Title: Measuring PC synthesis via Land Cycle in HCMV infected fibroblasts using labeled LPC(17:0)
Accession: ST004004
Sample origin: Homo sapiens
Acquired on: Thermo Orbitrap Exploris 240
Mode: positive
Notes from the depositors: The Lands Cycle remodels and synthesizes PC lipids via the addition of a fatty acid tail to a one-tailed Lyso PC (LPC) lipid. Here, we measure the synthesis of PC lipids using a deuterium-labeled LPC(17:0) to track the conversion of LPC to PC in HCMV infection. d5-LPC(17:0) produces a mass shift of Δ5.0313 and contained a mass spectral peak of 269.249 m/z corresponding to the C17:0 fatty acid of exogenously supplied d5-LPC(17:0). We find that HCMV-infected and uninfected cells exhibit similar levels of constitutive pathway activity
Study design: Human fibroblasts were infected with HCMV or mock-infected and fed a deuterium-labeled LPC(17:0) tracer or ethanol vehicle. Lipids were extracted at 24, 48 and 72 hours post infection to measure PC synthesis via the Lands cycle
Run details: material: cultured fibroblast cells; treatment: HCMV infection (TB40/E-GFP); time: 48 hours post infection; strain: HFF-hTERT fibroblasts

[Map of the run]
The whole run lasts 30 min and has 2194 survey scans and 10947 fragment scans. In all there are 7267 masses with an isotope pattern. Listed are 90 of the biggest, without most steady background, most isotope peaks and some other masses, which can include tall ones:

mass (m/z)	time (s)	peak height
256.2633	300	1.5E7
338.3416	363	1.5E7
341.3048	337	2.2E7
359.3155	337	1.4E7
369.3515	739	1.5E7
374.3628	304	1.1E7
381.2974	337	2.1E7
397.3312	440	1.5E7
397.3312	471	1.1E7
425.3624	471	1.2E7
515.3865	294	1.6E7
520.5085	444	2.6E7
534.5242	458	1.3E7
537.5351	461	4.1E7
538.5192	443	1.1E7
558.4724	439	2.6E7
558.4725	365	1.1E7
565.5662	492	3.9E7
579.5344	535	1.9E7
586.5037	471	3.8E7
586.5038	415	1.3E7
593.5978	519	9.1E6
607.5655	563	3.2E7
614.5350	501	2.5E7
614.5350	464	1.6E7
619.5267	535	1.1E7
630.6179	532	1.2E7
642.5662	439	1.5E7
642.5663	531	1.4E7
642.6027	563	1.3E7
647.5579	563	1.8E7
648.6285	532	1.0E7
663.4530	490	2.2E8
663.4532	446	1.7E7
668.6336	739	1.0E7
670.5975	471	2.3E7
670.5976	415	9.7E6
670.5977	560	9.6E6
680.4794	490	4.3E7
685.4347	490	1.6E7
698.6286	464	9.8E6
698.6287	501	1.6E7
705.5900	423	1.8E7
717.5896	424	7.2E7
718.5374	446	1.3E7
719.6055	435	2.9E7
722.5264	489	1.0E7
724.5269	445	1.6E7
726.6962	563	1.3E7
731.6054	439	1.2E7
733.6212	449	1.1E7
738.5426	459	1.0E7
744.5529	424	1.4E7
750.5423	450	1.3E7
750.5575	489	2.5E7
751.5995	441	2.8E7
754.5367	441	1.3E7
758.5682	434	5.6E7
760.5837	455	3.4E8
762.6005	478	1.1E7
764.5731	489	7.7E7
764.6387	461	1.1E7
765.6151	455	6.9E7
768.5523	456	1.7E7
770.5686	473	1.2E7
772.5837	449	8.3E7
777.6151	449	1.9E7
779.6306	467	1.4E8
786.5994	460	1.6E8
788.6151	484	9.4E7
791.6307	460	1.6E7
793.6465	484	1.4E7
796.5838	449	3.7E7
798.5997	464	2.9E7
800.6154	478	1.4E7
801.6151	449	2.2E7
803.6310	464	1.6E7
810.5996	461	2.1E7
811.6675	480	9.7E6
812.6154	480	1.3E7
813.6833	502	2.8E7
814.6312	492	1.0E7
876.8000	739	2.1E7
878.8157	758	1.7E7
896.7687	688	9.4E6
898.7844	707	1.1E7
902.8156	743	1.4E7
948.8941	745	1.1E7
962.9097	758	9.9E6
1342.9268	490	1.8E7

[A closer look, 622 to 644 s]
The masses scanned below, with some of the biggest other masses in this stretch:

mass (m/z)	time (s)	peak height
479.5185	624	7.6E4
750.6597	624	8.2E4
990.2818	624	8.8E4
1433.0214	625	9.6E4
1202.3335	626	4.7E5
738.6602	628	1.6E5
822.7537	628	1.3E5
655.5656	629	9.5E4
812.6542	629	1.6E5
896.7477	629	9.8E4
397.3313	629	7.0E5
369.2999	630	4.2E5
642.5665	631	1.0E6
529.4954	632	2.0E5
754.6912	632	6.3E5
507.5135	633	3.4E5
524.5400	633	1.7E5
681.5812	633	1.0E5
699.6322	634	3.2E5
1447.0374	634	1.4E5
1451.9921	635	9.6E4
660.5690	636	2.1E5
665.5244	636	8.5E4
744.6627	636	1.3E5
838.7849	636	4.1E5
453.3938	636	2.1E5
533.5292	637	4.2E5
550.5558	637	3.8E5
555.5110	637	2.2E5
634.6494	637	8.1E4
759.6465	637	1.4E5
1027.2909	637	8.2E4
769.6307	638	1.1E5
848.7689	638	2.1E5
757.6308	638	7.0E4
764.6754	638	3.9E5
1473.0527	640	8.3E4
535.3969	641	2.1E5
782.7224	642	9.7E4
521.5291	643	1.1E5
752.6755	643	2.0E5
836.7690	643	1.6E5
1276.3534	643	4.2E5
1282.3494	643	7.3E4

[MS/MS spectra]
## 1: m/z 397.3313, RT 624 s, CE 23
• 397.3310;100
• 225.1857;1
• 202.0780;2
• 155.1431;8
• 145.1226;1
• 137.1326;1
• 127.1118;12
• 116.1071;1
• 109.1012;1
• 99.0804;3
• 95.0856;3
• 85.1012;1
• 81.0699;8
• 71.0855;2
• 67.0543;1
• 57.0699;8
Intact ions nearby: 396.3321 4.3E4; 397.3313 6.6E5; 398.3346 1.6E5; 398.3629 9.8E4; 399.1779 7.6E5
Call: The ion is C24H45O4+. May be an in-source fragment.
Peak formulas, by exact mass:
397.3310 C24H45O4+ (precursor)
225.1857 C14H25O2+
155.1431 C10H19O+
145.1226 C8H17O2+
137.1326 C10H17+
127.1118 C8H15O+
109.1012 C8H13+
99.0804 C6H11O+
95.0856 C7H11+
85.1012 C6H13+
81.0699 C6H9+
71.0855 C5H11+
67.0543 C5H7+
57.0699 C4H9+

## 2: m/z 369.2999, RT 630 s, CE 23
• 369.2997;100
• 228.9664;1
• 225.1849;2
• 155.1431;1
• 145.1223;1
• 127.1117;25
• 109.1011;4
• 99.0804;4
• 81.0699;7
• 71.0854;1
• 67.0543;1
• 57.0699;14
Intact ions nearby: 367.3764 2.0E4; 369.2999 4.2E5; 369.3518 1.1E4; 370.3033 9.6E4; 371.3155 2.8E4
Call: Best ion formula, uncertain: C22H41O4+.
Peak formulas, by exact mass:
369.2997 C22H41O4+ (precursor)
225.1849 C14H25O2+
127.1117 C8H15O+
109.1011 C8H13+
99.0804 C6H11O+
81.0699 C6H9+
67.0543 C5H7+
57.0699 C4H9+

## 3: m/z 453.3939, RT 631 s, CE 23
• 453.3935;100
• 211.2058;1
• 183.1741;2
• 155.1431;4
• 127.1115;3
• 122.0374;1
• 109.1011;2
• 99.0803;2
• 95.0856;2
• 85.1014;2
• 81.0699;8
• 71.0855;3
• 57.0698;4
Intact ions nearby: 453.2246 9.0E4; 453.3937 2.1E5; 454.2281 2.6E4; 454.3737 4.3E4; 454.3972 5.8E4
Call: The ion is C28H53O4+.
Peak formulas, by exact mass:
453.3935 C28H53O4+ (precursor)
211.2058 C14H27O+
183.1741 C12H23O+
155.1431 C10H19O+
127.1115 C8H15O+
109.1011 C8H13+
99.0803 C6H11O+
95.0856 C7H11+
85.1014 C6H13+
81.0699 C6H9+
71.0855 C5H11+
57.0698 C4H9+

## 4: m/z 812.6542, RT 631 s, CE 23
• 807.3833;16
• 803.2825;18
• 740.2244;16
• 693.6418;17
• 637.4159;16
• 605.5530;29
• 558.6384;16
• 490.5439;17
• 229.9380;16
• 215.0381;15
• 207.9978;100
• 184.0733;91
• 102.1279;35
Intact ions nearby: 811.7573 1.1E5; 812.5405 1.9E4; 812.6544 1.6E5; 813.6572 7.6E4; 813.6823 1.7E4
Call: The ion is best explained as C47H91NO7P+.
Peak formulas, by exact mass:
184.0733 C5H15NO4P+
102.1279 C6H16N+

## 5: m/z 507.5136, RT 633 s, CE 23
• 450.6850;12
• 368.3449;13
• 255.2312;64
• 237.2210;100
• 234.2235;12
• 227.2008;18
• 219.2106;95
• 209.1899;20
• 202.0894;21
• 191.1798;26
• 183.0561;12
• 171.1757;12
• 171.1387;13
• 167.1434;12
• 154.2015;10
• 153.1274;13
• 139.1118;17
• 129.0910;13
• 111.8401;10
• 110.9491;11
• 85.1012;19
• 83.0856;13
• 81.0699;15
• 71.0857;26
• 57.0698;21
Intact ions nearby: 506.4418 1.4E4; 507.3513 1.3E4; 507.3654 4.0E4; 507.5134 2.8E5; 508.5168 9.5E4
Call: Best ion formula, uncertain: C34H67O2+. A better scan would help confirm this.
Peak formulas, by exact mass:
255.2312 C16H31O2+
237.2210 C16H29O+
227.2008 C14H27O2+
219.2106 C16H27+
209.1899 C14H25O+
191.1798 C14H23+
171.1387 C10H19O2+
167.1434 C11H19O+
153.1274 C10H17O+
139.1118 C9H15O+
129.0910 C7H13O2+
85.1012 C6H13+
83.0856 C6H11+
81.0699 C6H9+
71.0857 C5H11+
57.0698 C4H9+

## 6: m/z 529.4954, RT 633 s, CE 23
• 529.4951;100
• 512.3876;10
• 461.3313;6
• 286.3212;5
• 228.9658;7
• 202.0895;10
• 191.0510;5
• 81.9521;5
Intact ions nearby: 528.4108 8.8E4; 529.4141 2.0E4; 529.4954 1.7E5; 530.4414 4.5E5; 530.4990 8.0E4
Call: Best ion formula, uncertain: C34H66NaO2+. Another ion of the same compound would help confirm this.

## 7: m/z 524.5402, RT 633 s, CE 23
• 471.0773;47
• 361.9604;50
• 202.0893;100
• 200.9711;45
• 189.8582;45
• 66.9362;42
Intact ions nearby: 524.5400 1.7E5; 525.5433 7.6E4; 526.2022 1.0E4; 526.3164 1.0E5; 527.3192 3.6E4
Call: Elutes with scan 6, and the two masses fit one molecule, C34H66O2, as [M+Na]+ there and [M+NH4]+ here. Without that clue: Reads as inorganic or metal-containing ion.

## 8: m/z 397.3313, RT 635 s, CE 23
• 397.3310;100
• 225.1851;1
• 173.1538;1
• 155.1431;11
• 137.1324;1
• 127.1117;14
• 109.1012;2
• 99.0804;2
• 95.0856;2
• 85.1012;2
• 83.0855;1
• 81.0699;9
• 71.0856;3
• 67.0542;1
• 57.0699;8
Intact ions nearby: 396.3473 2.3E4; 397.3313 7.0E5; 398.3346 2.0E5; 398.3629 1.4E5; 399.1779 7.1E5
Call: The ion is C24H45O4+. Class: Fatty Acyls. May be an in-source fragment.
Peak formulas, by exact mass:
397.3310 C24H45O4+ (precursor)
225.1851 C14H25O2+
173.1538 C10H21O2+
155.1431 C10H19O+
137.1324 C10H17+
127.1117 C8H15O+
109.1012 C8H13+
99.0804 C6H11O+
95.0856 C7H11+
85.1012 C6H13+
83.0855 C6H11+
81.0699 C6H9+
71.0856 C5H11+
67.0542 C5H7+
57.0699 C4H9+

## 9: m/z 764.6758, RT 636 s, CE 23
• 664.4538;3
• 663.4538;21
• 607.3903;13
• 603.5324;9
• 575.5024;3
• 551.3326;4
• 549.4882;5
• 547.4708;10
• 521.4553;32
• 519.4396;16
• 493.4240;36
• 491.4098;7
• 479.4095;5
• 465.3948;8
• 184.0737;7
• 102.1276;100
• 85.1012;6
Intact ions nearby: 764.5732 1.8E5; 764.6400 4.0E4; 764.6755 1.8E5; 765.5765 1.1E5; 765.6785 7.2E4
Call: The ion is C47H90NO6+.
Peak formulas, by exact mass:
549.4882 C35H65O4+
547.4708 C35H63O4+
521.4553 C33H61O4+
519.4396 C33H59O4+
493.4240 C31H57O4+
491.4098 C31H55O4+
479.4095 C30H55O4+
465.3948 C29H53O4+
85.1012 C6H13+

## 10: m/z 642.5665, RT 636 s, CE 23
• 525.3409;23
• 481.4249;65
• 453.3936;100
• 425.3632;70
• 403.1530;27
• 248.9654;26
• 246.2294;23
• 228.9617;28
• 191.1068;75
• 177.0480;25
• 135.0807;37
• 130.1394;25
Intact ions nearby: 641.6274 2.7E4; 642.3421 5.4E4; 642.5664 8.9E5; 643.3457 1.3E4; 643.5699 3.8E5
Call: Best ion formula, uncertain: C38H76NO6+.
Peak formulas, by exact mass:
481.4249 C30H57O4+
453.3936 C28H53O4+
425.3632 C26H49O4+
191.1068 C12H15O2+
135.0807 C9H11O+

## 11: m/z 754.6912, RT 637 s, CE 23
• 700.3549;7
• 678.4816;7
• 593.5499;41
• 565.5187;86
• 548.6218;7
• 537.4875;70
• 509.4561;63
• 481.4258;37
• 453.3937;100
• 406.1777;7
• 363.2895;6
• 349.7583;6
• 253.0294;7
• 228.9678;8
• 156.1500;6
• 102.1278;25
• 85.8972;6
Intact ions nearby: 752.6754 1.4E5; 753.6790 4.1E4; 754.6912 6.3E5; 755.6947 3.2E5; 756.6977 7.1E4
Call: The ion is C46H92NO6+.
Peak formulas, by exact mass:
593.5499 C38H73O4+
565.5187 C36H69O4+
537.4875 C34H65O4+
509.4561 C32H61O4+
481.4258 C30H57O4+
453.3937 C28H53O4+
363.2895 C23H39O3+

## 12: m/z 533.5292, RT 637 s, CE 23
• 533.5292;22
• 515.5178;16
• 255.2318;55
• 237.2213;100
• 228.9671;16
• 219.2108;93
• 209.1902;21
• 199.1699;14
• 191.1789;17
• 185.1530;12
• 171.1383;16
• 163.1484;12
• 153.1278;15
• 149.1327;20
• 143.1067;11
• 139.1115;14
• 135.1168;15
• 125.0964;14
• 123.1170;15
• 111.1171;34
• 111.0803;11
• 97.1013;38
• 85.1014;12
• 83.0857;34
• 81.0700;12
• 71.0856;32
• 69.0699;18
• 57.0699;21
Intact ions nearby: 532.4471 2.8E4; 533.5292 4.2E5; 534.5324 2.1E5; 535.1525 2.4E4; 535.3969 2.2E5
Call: Best ion formula, uncertain: C36H69O2+.
Peak formulas, by exact mass:
533.5292 C36H69O2+ (precursor)
515.5178 C36H67O+ (loss of H2O)
255.2318 C16H31O2+
237.2213 C16H29O+
219.2108 C16H27+
209.1902 C14H25O+
199.1699 C12H23O2+
191.1789 C14H23+
185.1530 C11H21O2+
171.1383 C10H19O2+
163.1484 C12H19+
153.1278 C10H17O+
149.1327 C11H17+
143.1067 C8H15O2+
139.1115 C9H15O+
135.1168 C10H15+
125.0964 C8H13O+
123.1170 C9H15+
111.1171 C8H15+
111.0803 C7H11O+
97.1013 C7H13+
85.1014 C6H13+
83.0857 C6H11+
81.0700 C6H9+
71.0856 C5H11+
69.0699 C5H9+
57.0699 C4H9+

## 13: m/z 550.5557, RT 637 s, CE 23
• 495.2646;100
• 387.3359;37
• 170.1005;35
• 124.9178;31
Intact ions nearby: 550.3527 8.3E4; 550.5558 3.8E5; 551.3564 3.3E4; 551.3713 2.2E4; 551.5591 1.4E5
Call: Best ion formula, uncertain: C36H72NO2+. Another ion of the same compound would help confirm this. Much of the strong signal is not assigned to this ion.

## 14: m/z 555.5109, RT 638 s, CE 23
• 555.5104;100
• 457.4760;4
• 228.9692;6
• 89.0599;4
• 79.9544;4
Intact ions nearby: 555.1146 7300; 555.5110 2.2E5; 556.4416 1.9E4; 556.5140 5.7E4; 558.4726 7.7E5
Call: Best ion formula, uncertain: C36H68NaO2+. Another ion of the same compound would help confirm this.

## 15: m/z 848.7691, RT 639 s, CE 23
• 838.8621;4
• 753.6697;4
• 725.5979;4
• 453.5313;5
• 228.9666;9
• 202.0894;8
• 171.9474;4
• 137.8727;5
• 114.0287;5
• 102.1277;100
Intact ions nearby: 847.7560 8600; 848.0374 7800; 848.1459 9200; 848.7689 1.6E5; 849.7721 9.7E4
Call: Best ion formula, uncertain: C53H102NO6+.

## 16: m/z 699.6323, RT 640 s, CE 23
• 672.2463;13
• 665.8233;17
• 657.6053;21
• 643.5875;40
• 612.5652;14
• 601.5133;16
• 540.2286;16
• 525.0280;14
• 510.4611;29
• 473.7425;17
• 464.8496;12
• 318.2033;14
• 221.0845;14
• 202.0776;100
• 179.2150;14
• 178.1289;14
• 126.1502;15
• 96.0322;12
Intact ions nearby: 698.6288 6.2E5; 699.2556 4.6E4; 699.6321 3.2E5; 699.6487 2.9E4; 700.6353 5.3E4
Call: The ion is C42H84NO6+. What was isolated is the M+1 isotope of that ion.

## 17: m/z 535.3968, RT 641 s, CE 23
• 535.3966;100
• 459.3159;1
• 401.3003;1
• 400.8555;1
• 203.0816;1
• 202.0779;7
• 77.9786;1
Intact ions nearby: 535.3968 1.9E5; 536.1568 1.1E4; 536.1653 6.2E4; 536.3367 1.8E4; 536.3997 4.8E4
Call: Best ion formula, uncertain: C30H56NaO6+. Another ion of the same compound would help confirm this.

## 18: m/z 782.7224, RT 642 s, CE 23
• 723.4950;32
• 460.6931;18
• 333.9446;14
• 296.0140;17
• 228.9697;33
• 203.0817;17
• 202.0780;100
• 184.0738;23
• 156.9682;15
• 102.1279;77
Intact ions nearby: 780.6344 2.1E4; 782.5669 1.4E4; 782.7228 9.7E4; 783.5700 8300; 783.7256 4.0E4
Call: The ion is C48H96NO6+. A better scan would help confirm this.

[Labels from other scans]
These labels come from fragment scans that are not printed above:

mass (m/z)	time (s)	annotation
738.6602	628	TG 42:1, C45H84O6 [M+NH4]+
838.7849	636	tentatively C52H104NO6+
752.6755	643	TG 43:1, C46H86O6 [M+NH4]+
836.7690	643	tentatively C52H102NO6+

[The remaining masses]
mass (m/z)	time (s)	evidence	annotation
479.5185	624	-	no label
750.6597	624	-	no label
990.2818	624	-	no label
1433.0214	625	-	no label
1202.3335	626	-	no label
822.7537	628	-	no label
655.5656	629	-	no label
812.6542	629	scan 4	C47H91NO7P+
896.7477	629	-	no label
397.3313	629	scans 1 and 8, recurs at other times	C24H45O4+ (perhaps background, or a peak's tail)
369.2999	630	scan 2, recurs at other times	tentatively C22H41O4+ (perhaps background, or a peak's tail)
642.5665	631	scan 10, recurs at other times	tentatively C38H76NO6+ (perhaps background, or a peak's tail)
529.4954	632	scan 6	tentatively C34H66NaO2+, which with 507.5135 and 524.5400 fits [M+Na]+ of C34H66O2
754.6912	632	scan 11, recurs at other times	C46H92NO6+ (perhaps background, or a peak's tail)
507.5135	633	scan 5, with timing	probably [M+H]+ of the molecule that gives 529.4954 (tentatively C34H66O2)
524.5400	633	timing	probably [M+NH4]+ of the molecule that gives 529.4954 (tentatively C34H66O2)
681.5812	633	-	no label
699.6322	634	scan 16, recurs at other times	perhaps an isotope peak of C42H84NO6+ (perhaps background, or a peak's tail)
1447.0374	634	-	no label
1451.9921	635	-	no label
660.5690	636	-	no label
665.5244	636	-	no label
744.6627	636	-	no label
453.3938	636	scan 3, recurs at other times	C28H53O4+ (perhaps background, or a peak's tail)
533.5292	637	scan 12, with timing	probably [M+H]+ of the molecule that gives 555.5110 (tentatively C36H68O2)
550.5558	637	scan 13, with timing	probably [M+NH4]+ of the molecule that gives 555.5110 (tentatively C36H68O2)
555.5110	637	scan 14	tentatively C36H68NaO2+, which with 533.5292 and 550.5558 fits [M+Na]+ of C36H68O2
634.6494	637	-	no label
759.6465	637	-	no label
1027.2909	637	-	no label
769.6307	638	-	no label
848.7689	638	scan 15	tentatively C53H102NO6+
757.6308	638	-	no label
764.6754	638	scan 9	C47H90NO6+
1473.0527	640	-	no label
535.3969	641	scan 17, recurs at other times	tentatively C30H56NaO6+ (perhaps background, or a peak's tail)
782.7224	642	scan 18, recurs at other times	probably C48H96NO6+ (perhaps background, or a peak's tail)
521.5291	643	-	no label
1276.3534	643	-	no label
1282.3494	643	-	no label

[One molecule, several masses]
- At 632 s, 3 masses probably come from one molecule, C34H66O2: 529.4954 [M+Na]+, 507.5135 [M+H]+ and 524.5400 [M+NH4]+.
- At 637 s, 3 masses probably come from one molecule, C36H68O2: 555.5110 [M+Na]+, 533.5292 [M+H]+ and 550.5558 [M+NH4]+.